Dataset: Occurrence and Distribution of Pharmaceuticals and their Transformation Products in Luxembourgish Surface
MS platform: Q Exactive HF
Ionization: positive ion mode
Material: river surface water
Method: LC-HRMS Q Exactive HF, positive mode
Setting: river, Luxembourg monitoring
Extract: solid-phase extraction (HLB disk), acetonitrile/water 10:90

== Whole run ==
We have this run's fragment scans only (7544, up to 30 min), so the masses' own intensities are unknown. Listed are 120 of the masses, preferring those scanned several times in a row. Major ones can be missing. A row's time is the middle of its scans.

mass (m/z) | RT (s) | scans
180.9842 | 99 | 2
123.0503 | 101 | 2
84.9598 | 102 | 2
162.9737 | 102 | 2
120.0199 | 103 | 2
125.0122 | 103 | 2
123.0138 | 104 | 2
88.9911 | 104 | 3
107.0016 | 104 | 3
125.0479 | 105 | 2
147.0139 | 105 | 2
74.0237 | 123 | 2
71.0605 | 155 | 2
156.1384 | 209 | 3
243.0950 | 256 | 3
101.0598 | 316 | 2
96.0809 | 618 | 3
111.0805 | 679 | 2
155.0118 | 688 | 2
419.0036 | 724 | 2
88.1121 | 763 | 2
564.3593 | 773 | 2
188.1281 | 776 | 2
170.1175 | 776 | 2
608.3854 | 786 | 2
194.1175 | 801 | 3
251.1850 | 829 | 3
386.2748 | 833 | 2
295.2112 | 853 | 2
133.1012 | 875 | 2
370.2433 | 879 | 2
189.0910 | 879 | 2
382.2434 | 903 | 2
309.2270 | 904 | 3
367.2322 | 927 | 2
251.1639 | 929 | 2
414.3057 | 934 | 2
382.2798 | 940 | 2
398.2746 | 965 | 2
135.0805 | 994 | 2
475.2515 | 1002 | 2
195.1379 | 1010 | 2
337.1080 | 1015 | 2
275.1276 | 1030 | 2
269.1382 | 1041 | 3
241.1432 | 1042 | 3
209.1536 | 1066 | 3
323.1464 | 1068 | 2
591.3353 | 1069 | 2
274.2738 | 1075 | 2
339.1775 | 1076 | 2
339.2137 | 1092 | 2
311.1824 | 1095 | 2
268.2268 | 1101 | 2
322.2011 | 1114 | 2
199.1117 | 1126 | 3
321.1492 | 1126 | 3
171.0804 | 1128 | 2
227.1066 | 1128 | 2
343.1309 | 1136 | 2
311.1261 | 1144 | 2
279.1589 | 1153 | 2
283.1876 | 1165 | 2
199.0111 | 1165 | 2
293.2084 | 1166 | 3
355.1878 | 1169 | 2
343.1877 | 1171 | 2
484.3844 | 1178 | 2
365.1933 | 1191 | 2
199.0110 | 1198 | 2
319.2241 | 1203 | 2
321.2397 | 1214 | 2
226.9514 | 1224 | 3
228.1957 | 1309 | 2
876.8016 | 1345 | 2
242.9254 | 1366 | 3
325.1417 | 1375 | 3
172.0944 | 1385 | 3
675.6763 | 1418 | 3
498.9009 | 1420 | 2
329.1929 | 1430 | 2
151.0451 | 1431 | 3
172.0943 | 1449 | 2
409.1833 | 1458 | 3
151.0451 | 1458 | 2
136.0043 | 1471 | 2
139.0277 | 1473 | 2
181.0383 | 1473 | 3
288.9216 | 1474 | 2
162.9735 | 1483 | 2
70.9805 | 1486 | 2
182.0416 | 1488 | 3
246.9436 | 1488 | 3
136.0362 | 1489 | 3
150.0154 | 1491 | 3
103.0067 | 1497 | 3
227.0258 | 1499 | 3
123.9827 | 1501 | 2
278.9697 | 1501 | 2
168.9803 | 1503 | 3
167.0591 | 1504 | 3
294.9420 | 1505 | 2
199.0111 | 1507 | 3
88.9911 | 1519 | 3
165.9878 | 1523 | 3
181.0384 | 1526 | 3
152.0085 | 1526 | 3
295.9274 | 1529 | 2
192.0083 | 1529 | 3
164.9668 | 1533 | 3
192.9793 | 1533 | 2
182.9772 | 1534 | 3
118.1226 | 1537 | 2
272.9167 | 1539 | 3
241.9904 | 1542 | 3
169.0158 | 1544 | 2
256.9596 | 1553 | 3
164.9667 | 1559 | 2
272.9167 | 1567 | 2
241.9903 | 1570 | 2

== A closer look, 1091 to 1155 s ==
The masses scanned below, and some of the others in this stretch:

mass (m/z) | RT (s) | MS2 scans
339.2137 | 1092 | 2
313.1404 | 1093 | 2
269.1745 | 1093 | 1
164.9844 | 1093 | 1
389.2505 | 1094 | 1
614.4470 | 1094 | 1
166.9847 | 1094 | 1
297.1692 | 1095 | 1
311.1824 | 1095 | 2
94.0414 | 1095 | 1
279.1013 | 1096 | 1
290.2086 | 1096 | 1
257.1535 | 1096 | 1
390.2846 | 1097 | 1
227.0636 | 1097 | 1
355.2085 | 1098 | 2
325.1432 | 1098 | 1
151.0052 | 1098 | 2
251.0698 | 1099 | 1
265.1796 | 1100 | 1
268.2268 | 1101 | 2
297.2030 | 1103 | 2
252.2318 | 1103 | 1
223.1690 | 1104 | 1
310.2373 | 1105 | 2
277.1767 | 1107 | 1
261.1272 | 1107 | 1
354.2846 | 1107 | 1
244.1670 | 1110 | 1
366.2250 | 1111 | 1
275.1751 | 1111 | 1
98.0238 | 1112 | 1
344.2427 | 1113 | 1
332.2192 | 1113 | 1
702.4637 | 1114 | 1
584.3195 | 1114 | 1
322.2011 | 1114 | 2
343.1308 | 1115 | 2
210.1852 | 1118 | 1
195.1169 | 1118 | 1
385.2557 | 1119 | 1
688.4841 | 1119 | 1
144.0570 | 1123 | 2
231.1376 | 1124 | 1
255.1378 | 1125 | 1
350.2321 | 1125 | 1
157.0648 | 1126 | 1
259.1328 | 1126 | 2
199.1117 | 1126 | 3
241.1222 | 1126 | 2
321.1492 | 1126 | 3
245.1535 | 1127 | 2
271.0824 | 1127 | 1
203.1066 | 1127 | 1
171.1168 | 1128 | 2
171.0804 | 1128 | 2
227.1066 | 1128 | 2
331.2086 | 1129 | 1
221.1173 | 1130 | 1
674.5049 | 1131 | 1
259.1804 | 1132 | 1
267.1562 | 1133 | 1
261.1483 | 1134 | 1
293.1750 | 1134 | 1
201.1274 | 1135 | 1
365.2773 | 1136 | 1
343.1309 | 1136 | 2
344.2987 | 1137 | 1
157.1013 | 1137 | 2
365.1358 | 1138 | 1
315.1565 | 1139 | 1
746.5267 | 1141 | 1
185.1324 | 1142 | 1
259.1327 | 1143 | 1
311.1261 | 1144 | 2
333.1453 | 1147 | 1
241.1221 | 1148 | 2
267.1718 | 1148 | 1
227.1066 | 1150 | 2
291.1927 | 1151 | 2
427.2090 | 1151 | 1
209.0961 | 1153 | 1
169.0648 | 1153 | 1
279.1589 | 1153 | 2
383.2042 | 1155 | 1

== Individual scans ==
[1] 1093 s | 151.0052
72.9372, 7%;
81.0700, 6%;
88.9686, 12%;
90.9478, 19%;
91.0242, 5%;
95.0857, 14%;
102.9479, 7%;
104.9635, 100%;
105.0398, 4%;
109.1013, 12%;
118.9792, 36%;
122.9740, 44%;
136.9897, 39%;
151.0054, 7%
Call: Reads as inorganic or metal-containing ion. Confidence 0.80.

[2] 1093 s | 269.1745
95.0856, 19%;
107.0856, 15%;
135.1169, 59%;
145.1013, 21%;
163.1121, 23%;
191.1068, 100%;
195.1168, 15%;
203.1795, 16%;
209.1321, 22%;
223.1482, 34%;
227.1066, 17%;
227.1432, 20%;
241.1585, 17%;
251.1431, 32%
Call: The ion is C15H25O4+. This scan alone may not settle the call. Confidence 0.95.
Peak assignments:
  m/z 191.1068 C12H15O2+
  m/z 163.1121 C11H15O+
  m/z 145.1013 C11H13+
  m/z 135.1169 C10H15+
  m/z 107.0856 C8H11+
  m/z 95.0856 C7H11+

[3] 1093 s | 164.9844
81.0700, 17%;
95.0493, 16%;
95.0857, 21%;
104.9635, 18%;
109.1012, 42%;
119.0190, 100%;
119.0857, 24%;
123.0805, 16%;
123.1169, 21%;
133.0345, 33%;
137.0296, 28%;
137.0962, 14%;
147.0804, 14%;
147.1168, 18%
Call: Losses from the precursor: C2H4O2 to 104.9635. Formula: undetermined. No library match.

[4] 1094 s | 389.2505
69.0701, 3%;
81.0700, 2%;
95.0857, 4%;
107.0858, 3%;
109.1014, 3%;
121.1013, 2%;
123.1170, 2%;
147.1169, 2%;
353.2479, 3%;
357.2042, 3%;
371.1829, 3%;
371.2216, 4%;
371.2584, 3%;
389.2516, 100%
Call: Small ions: 147.1169 C11H15+, 123.1170 C9H15+, 121.1013 C9H13+, 109.1014 C8H13+, 107.0858 C8H11+, 95.0857 C7H11+, 81.0700 C6H9+, 69.0701 C5H9+. Formula: undetermined. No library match.

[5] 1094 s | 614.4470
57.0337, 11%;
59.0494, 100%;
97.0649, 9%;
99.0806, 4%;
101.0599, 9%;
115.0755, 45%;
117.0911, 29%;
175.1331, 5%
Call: Likely formula C30H60O11 ([M+NH4]+, ion C30H64NO11+). Confidence 0.95. Class: Organooxygen compounds.
Possible structures for C30H60O11 [M+NH4]+ (probability):
  CC(O)COC(C)COC(C)COC(C)COC(C)COC(C)COC(C)COC(C)COC(C)COCC1CO1 (in silico) (0.16)
  CC(CO)OCC(C)OCC(C)OCC(C)OCC(C)OCC(C)OCC(C)OCC(C)OCC(C)OCC1CO1 (in silico) (0.06)
  something else (0.78)
Peak assignments:
  m/z 175.1331 C9H19O3+
  m/z 117.0911 C6H13O2+
  m/z 115.0755 C6H11O2+
  m/z 101.0599 C5H9O2+
  m/z 99.0806 C6H11O+
  m/z 97.0649 C6H9O+
  m/z 59.0494 C3H7O+
  m/z 57.0337 C3H5O+

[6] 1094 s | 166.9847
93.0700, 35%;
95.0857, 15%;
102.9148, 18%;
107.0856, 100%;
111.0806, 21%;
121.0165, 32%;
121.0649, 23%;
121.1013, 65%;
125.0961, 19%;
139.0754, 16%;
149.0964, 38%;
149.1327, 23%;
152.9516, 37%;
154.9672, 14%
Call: Reads as inorganic or metal-containing ion. This scan alone may not settle the call. Confidence 0.78.

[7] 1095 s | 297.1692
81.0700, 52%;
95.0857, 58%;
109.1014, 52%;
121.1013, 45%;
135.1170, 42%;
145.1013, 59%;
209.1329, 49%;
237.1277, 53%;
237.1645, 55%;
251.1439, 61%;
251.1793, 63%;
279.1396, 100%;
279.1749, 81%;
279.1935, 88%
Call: Best ion formula, uncertain: C16H25O5+. Another ion of the same compound would help confirm this. Confidence 0.56.
Peak assignments:
  m/z 145.1013 C11H13+
  m/z 135.1170 C10H15+
  m/z 121.1013 C9H13+
  m/z 109.1014 C8H13+
  m/z 95.0857 C7H11+
  m/z 81.0700 C6H9+

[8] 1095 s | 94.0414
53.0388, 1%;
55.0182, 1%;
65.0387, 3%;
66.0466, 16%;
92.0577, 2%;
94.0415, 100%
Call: Losses from the precursor: CO to 66.0466. Small ions: 65.0387 C5H5+, 53.0388 C4H5+. Formula: undetermined. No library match.

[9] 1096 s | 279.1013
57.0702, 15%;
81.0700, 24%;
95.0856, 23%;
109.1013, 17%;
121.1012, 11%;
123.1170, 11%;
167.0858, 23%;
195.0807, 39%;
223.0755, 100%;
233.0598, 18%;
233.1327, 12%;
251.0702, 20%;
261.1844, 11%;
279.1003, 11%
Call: Likely formula C18H14O3 ([M+H]+, ion C18H15O3+). This scan alone may not settle the call. Confidence 0.73.
Possible structures for C18H14O3 [M+H]+ (probability):
  2-ethoxy-3-phenylnaphthalene-1,4-dione, CCOC1=C(c2ccccc2)C(=O)c2ccccc2C1=O (0.25)
  2-ethoxy-6-phenylnaphthalene-1,4-dione, CCOC1=CC(=O)c2cc(-c3ccccc3)ccc2C1=O (0.04)
  something else (0.71)
Peak assignments:
  m/z 279.1003 C18H15O3+ precursor
  m/z 251.0702 C16H11O3+
  m/z 233.0598 C16H9O2+
  m/z 223.0755 C15H11O2+
  m/z 195.0807 C14H11O+
  m/z 167.0858 C13H11+
  m/z 81.0700 C6H9+

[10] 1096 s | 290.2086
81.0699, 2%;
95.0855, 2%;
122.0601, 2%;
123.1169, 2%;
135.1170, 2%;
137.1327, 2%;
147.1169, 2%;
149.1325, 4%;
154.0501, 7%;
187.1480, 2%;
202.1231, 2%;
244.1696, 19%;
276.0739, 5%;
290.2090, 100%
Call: The ion is C16H29NNaO2+. Another ion of the same compound would help confirm this.

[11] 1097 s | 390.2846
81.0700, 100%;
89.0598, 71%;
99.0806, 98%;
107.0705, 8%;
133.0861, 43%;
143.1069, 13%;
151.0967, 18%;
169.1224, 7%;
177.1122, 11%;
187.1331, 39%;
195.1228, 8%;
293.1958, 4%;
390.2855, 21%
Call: [M+NH4]+ of C20H36O6; best candidate, uncertain: 2,5,8,15,18,21-hexaoxatricyclo[20.4.0.09,14]hexacosane, C1CCC2OCCOCCOC3CCCCC3OCCOCCOC2C1. Confidence 0.53. Class: Organooxygen compounds.
Possible structures for C20H36O6 [M+NH4]+ (probability):
  2,5,8,15,18,21-hexaoxatricyclo[20.4.0.09,14]hexacosane, C1CCC2OCCOCCOC3CCCCC3OCCOCCOC2C1 (0.53)
  2,5,8,14,17,20-hexaoxatricyclo[19.3.1.19,13]hexacosane, C1CC2CC(C1)OCCOCCOC1CCCC(C1)OCCOCCO2 (0.08)
  something else (0.39)
Peak assignments:
  m/z 390.2855 C20H40NO6+ precursor
  m/z 293.1958 C14H29O6+
  m/z 195.1228 C8H19O5+
  m/z 187.1331 C10H19O3+
  m/z 177.1122 C8H17O4+
  m/z 169.1224 C10H17O2+
  m/z 151.0967 C6H15O4+
  m/z 143.1069 C8H15O2+
  m/z 133.0861 C6H13O3+
  m/z 107.0705 C4H11O3+
  m/z 99.0806 C6H11O+
  m/z 89.0598 C4H9O2+
  m/z 81.0700 C6H9+

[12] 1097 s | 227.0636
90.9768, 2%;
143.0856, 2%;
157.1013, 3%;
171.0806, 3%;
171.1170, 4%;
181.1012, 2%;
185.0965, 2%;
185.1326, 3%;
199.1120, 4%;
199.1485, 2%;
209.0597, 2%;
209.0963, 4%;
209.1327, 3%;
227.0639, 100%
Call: Formula: undetermined. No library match.

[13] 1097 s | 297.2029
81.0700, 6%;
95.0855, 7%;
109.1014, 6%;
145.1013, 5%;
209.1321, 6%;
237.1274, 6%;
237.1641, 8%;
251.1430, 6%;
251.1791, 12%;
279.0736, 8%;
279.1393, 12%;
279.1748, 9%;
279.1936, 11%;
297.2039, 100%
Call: Losses from the precursor: H2O to 279.1936. Small ions: 95.0855 C7H11+, 81.0700 C6H9+. Formula: undetermined. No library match.

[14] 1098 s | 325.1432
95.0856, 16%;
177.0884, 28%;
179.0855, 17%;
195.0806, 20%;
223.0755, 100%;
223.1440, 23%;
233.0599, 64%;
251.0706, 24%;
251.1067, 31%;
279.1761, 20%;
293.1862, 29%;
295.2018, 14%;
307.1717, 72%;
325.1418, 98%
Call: Losses from the precursor: C6H10O4 to 179.0855. Small ions: 95.0856 C7H11+. Formula: undetermined. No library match.

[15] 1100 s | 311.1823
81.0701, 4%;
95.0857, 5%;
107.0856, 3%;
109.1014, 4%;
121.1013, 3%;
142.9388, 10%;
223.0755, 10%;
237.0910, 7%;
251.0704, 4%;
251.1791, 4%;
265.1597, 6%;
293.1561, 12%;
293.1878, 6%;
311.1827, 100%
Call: Small ions: 121.1013 C9H13+, 109.1014 C8H13+, 107.0856 C8H11+, 95.0857 C7H11+, 81.0701 C6H9+. Formula: undetermined. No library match.

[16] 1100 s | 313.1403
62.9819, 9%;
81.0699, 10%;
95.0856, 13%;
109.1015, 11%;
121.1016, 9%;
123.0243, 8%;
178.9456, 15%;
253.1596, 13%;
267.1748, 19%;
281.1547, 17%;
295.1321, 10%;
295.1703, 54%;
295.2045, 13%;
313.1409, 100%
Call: The ion is C17H22NaO4+. Another ion of the same compound would help confirm this.

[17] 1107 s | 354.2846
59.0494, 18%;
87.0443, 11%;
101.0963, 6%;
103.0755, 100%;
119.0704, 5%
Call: Likely formula C17H36O6 ([M+NH4]+, ion C17H40NO6+). Confidence 0.94. Class: Organooxygen compounds.
Possible structures for C17H36O6 [M+NH4]+ (probability):
  CCCCOCCOCCOCOCCOCCOCCCC (0.42)
  something else (0.58)
Peak assignments:
  m/z 119.0704 C5H11O3+
  m/z 103.0755 C5H11O2+
  m/z 101.0963 C6H13O+
  m/z 87.0443 C4H7O2+
  m/z 59.0494 C3H7O+

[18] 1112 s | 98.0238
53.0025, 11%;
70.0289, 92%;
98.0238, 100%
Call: Likely formula C4H3NO2 ([M+H]+, ion C4H4NO2+). Confidence 0.87.
Possible structures for C4H3NO2 [M+H]+ (probability):
  Maleimide, O=C1C=CC(=O)N1 (0.39)
  5-iminofuran-2-one, N=C1C=CC(=O)O1 (0.09)
  3-iminocyclobutane-1,2-dione, N=C1CC(=O)C1=O (0.07)
  1H-pyrrole-2,3-dione, O=C1C=CNC1=O (0.06)
  3-iminofuran-2-one, N=C1C=COC1=O (0.03)
  something else (0.36)
Peak assignments:
  m/z 98.0238 C4H4NO2+ precursor
  m/z 70.0289 C3H4NO+
  m/z 53.0025 C3HO+

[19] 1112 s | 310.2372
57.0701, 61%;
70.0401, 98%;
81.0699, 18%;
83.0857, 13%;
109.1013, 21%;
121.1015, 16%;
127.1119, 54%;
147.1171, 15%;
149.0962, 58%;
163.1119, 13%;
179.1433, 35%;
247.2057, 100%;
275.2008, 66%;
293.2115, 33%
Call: The ion is C18H32NO3+. Confidence 0.96.
Peak assignments:
  m/z 293.2115 C18H29O3+
  m/z 275.2008 C18H27O2+
  m/z 247.2057 C17H27O+
  m/z 179.1433 C12H19O+
  m/z 163.1119 C11H15O+
  m/z 149.0962 C10H13O+
  m/z 147.1171 C11H15+
  m/z 127.1119 C8H15O+
  m/z 121.1015 C9H13+
  m/z 109.1013 C8H13+
  m/z 83.0857 C6H11+
  m/z 81.0699 C6H9+
  m/z 57.0701 C4H9+

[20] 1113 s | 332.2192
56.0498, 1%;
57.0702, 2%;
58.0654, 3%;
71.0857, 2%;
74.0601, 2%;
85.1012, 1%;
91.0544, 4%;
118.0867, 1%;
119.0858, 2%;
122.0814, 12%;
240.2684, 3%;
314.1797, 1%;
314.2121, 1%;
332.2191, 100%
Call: The ion is C18H31NNaO3+. Another ion of the same compound would help confirm this. Confidence 0.94.
Peak assignments:
  m/z 332.2191 C18H31NNaO3+ precursor
  m/z 122.0814 C4H12NO3+
  m/z 119.0858 C9H11+
  m/z 118.0867 C5H12NO2+
  m/z 91.0544 C7H7+
  m/z 85.1012 C6H13+
  m/z 74.0601 C3H8NO+
  m/z 71.0857 C5H11+
  m/z 58.0654 C3H8N+
  m/z 57.0702 C4H9+
  m/z 56.0498 C3H6N+

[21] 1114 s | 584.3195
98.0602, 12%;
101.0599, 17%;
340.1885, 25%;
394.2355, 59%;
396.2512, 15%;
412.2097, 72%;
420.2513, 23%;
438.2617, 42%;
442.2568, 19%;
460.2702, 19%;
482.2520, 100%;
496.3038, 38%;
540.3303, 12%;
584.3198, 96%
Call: Likely formula C31H47NO8 ([M+Na]+, ion C31H47NNaO8+). Confidence 0.99.
Peak assignments:
  m/z 584.3198 C31H47NNaO8+ precursor
  m/z 540.3303 C30H47NNaO6+
  m/z 496.3038 C28H43NNaO5+
  m/z 482.2520 C26H37NNaO6+
  m/z 460.2702 C26H38NO6+
  m/z 442.2568 C24H37NNaO5+
  m/z 438.2617 C25H37NNaO4+
  m/z 420.2513 C25H35NNaO3+
  m/z 412.2097 C22H31NNaO5+
  m/z 396.2512 C23H35NNaO3+
  m/z 394.2355 C23H33NNaO3+
  m/z 340.1885 C19H27NNaO3+
  m/z 101.0599 C5H9O2+
  m/z 98.0602 C5H8NO+

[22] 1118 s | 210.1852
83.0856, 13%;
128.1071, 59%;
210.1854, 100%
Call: The ion is C13H24NO+. Confidence 1.00.
Possible structures for C13H23NO [M+H]+ (probability):
  N,N-dicyclohexylformamide, O=CN(C1CCCCC1)C1CCCCC1 (0.22)
  N-cyclohexylcyclohexanecarboxamide, O=C(NC1CCCCC1)C1CCCCC1 (0.05)
  something else (0.73)
Peak assignments:
  m/z 210.1854 C13H24NO+ precursor
  m/z 128.1071 C7H14NO+
  m/z 83.0856 C6H11+

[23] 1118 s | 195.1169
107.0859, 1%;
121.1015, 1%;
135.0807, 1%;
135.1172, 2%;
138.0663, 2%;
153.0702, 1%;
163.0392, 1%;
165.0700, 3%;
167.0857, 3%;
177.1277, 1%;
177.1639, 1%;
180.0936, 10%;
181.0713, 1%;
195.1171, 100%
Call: The ion is C15H15+. Confidence 0.95.
Peak assignments:
  m/z 195.1171 C15H15+ precursor
  m/z 180.0936 C14H12+•
  m/z 167.0857 C13H11+
  m/z 165.0700 C13H9+
  m/z 153.0702 C12H9+
  m/z 107.0859 C8H11+

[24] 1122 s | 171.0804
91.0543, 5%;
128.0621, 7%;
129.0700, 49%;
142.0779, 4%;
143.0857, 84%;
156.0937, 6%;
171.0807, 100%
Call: The ion is C12H11O+. Confidence 1.00.
Peak assignments:
  m/z 171.0807 C12H11O+ precursor
  m/z 143.0857 C11H11+
  m/z 129.0700 C10H9+
  m/z 91.0543 C7H7+

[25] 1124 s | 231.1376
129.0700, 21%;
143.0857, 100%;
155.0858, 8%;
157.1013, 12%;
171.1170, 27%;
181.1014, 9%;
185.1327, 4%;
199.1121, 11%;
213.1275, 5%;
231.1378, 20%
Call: The ion is C15H19O2+. Confidence 0.99.
Peak assignments:
  m/z 231.1378 C15H19O2+ precursor
  m/z 213.1275 C15H17O+
  m/z 199.1121 C14H15O+
  m/z 185.1327 C14H17+
  m/z 181.1014 C14H13+
  m/z 171.1170 C13H15+
  m/z 157.1013 C12H13+
  m/z 155.0858 C12H11+
  m/z 143.0857 C11H11+
  m/z 129.0700 C10H9+

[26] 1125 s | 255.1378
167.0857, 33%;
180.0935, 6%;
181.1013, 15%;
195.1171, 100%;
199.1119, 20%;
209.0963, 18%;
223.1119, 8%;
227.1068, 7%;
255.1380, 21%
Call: The ion is C17H19O2+. Confidence 0.99.
Peak assignments:
  m/z 255.1380 C17H19O2+ precursor
  m/z 227.1068 C15H15O2+
  m/z 223.1119 C16H15O+
  m/z 209.0963 C15H13O+
  m/z 199.1119 C14H15O+
  m/z 195.1171 C15H15+
  m/z 181.1013 C14H13+
  m/z 167.0857 C13H11+

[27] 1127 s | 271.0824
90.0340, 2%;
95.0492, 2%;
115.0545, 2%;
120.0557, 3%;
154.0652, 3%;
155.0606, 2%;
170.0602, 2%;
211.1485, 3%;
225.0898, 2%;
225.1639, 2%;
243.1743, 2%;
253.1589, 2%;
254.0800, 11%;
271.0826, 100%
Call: Formula only (level 4): C13H10N4O3, [M+H]+.
Peak assignments:
  m/z 271.0826 C13H11N4O3+ precursor
  m/z 254.0800 C13H10N4O2+•
  m/z 170.0602 C11H8NO+
  m/z 155.0606 C10H7N2+
  m/z 154.0652 C11H8N+
  m/z 120.0557 C6H6N3+
  m/z 115.0545 C9H7+
  m/z 95.0492 C6H7O+
  m/z 90.0340 C6H4N+

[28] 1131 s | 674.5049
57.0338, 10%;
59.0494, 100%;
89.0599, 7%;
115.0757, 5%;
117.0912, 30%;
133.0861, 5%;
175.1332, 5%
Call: Best structure, with high confidence: PPG (11), CC(O)COC(C)COC(C)COC(C)COC(C)COC(C)COC(C)COC(C)COC(C)COC(C)COC(C)CO (C33H68O12, [M+NH4]+). Confidence 0.93. Class: Organooxygen compounds.
Possible structures for C33H68O12 [M+NH4]+ (probability):
  PPG (11), CC(O)COC(C)COC(C)COC(C)COC(C)COC(C)COC(C)COC(C)COC(C)COC(C)COC(C)CO (0.93)
  something else (0.07)
Peak assignments:
  m/z 175.1332 C9H19O3+
  m/z 133.0861 C6H13O3+
  m/z 117.0912 C6H13O2+
  m/z 115.0757 C6H11O2+
  m/z 89.0599 C4H9O2+ (*COC(C)CO)
  m/z 59.0494 C3H7O+
  m/z 57.0338 C3H5O+

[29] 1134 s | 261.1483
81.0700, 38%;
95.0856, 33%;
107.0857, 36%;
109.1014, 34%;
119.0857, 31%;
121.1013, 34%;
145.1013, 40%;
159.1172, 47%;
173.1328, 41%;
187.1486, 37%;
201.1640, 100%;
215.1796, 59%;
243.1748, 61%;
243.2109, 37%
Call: The ion is C16H21O3+. Confidence 1.00.
Peak assignments:
  m/z 187.1486 C14H19+
  m/z 173.1328 C13H17+
  m/z 159.1172 C12H15+
  m/z 145.1013 C11H13+
  m/z 121.1013 C9H13+
  m/z 119.0857 C9H11+
  m/z 109.1014 C8H13+
  m/z 107.0857 C8H11+
  m/z 95.0856 C7H11+
  m/z 81.0700 C6H9+

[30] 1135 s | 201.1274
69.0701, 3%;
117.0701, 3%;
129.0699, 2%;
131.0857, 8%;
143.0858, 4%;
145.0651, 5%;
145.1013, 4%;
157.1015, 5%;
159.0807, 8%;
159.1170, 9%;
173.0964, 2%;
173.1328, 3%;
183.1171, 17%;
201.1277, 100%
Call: The ion is C14H17O+. Confidence 0.99.
Peak assignments:
  m/z 201.1277 C14H17O+ precursor
  m/z 183.1171 C14H15+
  m/z 173.1328 C13H17+
  m/z 173.0964 C12H13O+
  m/z 159.1170 C12H15+
  m/z 159.0807 C11H11O+
  m/z 157.1015 C12H13+
  m/z 145.1013 C11H13+
  m/z 145.0651 C10H9O+
  m/z 143.0858 C11H11+
  m/z 131.0857 C10H11+
  m/z 129.0699 C10H9+
  m/z 117.0701 C9H9+
  m/z 69.0701 C5H9+

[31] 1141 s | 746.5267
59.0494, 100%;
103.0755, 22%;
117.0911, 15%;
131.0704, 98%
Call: Likely formula C36H72O14 ([M+NH4]+, ion C36H76NO14+). Confidence 0.94. Class: Organooxygen compounds.
Possible structures for C36H72O14 [M+NH4]+ (probability):
  CC(O)COC(C)COC(C)COC(C)COC(C)COC(C)COC(C)COC(C)COC(C)COC(C)COC(C)COCCC(=O)O (0.16)
  something else (0.84)
Peak assignments:
  m/z 131.0704 C6H11O3+
  m/z 117.0911 C6H13O2+
  m/z 103.0755 C5H11O2+
  m/z 59.0494 C3H7O+

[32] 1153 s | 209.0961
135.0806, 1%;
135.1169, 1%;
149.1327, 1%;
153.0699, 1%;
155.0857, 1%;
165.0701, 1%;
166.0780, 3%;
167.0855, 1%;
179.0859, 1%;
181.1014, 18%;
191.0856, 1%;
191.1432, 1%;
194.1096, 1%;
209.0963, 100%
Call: The ion is C15H13O+. Confidence 1.00.
Peak assignments:
  m/z 209.0963 C15H13O+ precursor
  m/z 191.0856 C15H11+
  m/z 181.1014 C14H13+
  m/z 179.0859 C14H11+
  m/z 167.0855 C13H11+
  m/z 166.0780 C13H10+•
  m/z 165.0701 C13H9+
  m/z 155.0857 C12H11+
  m/z 153.0699 C12H9+

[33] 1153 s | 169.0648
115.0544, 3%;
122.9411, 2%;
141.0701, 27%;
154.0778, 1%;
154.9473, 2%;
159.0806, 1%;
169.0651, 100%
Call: The ion is C12H9O+. Confidence 0.99.
Peak assignments:
  m/z 169.0651 C12H9O+ precursor
  m/z 141.0701 C11H9+
  m/z 115.0544 C9H7+

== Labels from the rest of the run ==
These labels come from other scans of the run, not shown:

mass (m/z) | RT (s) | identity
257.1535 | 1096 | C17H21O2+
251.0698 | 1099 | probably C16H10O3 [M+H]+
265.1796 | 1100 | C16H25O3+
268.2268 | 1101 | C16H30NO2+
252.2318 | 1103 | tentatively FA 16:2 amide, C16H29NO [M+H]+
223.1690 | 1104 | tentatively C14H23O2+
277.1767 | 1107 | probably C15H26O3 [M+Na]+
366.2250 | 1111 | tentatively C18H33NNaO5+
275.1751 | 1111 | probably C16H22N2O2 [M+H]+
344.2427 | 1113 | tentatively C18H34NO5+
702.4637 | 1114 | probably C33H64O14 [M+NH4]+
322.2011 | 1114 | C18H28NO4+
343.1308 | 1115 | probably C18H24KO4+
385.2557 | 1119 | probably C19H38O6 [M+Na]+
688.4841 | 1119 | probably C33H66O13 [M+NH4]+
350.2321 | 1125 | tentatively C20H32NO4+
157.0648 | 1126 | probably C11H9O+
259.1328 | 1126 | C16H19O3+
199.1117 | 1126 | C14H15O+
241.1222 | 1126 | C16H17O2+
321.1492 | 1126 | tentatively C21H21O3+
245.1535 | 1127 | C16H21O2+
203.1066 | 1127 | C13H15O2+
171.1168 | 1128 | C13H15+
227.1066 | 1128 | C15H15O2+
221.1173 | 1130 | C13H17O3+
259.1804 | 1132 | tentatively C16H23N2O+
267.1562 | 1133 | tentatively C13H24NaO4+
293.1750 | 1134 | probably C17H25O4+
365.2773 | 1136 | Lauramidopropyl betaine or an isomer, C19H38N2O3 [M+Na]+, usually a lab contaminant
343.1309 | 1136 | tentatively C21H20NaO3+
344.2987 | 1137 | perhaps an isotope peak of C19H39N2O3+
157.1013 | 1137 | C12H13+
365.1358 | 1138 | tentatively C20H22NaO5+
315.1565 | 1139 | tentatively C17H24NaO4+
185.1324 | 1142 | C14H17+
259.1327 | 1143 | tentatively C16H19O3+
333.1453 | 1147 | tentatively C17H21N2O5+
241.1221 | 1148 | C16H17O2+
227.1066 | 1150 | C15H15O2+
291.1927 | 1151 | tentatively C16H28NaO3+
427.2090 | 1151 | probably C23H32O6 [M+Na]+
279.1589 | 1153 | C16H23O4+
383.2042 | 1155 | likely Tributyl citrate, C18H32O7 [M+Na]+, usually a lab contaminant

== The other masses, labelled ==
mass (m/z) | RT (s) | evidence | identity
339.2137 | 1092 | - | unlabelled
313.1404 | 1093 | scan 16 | probably C17H22NaO4+
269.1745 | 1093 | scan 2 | probably C15H25O4+
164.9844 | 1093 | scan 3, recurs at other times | unlabelled (perhaps background, or a peak's tail)
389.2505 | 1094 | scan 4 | unlabelled
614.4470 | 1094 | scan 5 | probably C30H60O11 [M+NH4]+
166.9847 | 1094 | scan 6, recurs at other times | probably an inorganic or metal-containing ion (perhaps background, or a peak's tail)
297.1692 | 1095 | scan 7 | tentatively C16H25O5+
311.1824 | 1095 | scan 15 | unlabelled
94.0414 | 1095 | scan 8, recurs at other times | unlabelled (perhaps background, or a peak's tail)
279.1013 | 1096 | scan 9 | probably C18H14O3 [M+H]+
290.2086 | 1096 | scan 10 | probably C16H29NNaO2+
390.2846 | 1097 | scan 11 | tentatively 2,5,8,15,18,21-hexaoxatricyclo[20.4.0.09,14]hexacosane, C20H36O6 [M+NH4]+
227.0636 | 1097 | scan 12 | unlabelled
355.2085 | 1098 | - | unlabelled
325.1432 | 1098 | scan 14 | unlabelled
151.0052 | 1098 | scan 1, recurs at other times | probably an inorganic or metal-containing ion (perhaps background, or a peak's tail)
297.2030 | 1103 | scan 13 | unlabelled
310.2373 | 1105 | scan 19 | C18H32NO3+
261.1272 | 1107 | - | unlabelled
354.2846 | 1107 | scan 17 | probably C17H36O6 [M+NH4]+
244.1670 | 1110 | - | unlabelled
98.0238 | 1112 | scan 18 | probably C4H3NO2 [M+H]+
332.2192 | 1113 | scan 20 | probably C18H31NNaO3+
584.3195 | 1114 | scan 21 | probably C31H47NO8 [M+Na]+
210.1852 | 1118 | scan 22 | C13H24NO+
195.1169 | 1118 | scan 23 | C15H15+
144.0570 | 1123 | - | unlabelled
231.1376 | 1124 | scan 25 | C15H19O2+
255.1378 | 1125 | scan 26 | C17H19O2+
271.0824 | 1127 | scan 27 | probably C13H10N4O3 [M+H]+
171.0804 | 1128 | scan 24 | C12H11O+
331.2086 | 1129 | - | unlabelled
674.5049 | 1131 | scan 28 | PPG (11), C33H68O12 [M+NH4]+, usually a lab contaminant
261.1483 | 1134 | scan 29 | C16H21O3+
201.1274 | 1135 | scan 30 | C14H17O+
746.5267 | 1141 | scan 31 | probably C36H72O14 [M+NH4]+
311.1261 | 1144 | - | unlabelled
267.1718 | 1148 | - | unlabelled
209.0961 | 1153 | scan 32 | C15H13O+
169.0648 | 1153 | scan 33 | C12H9O+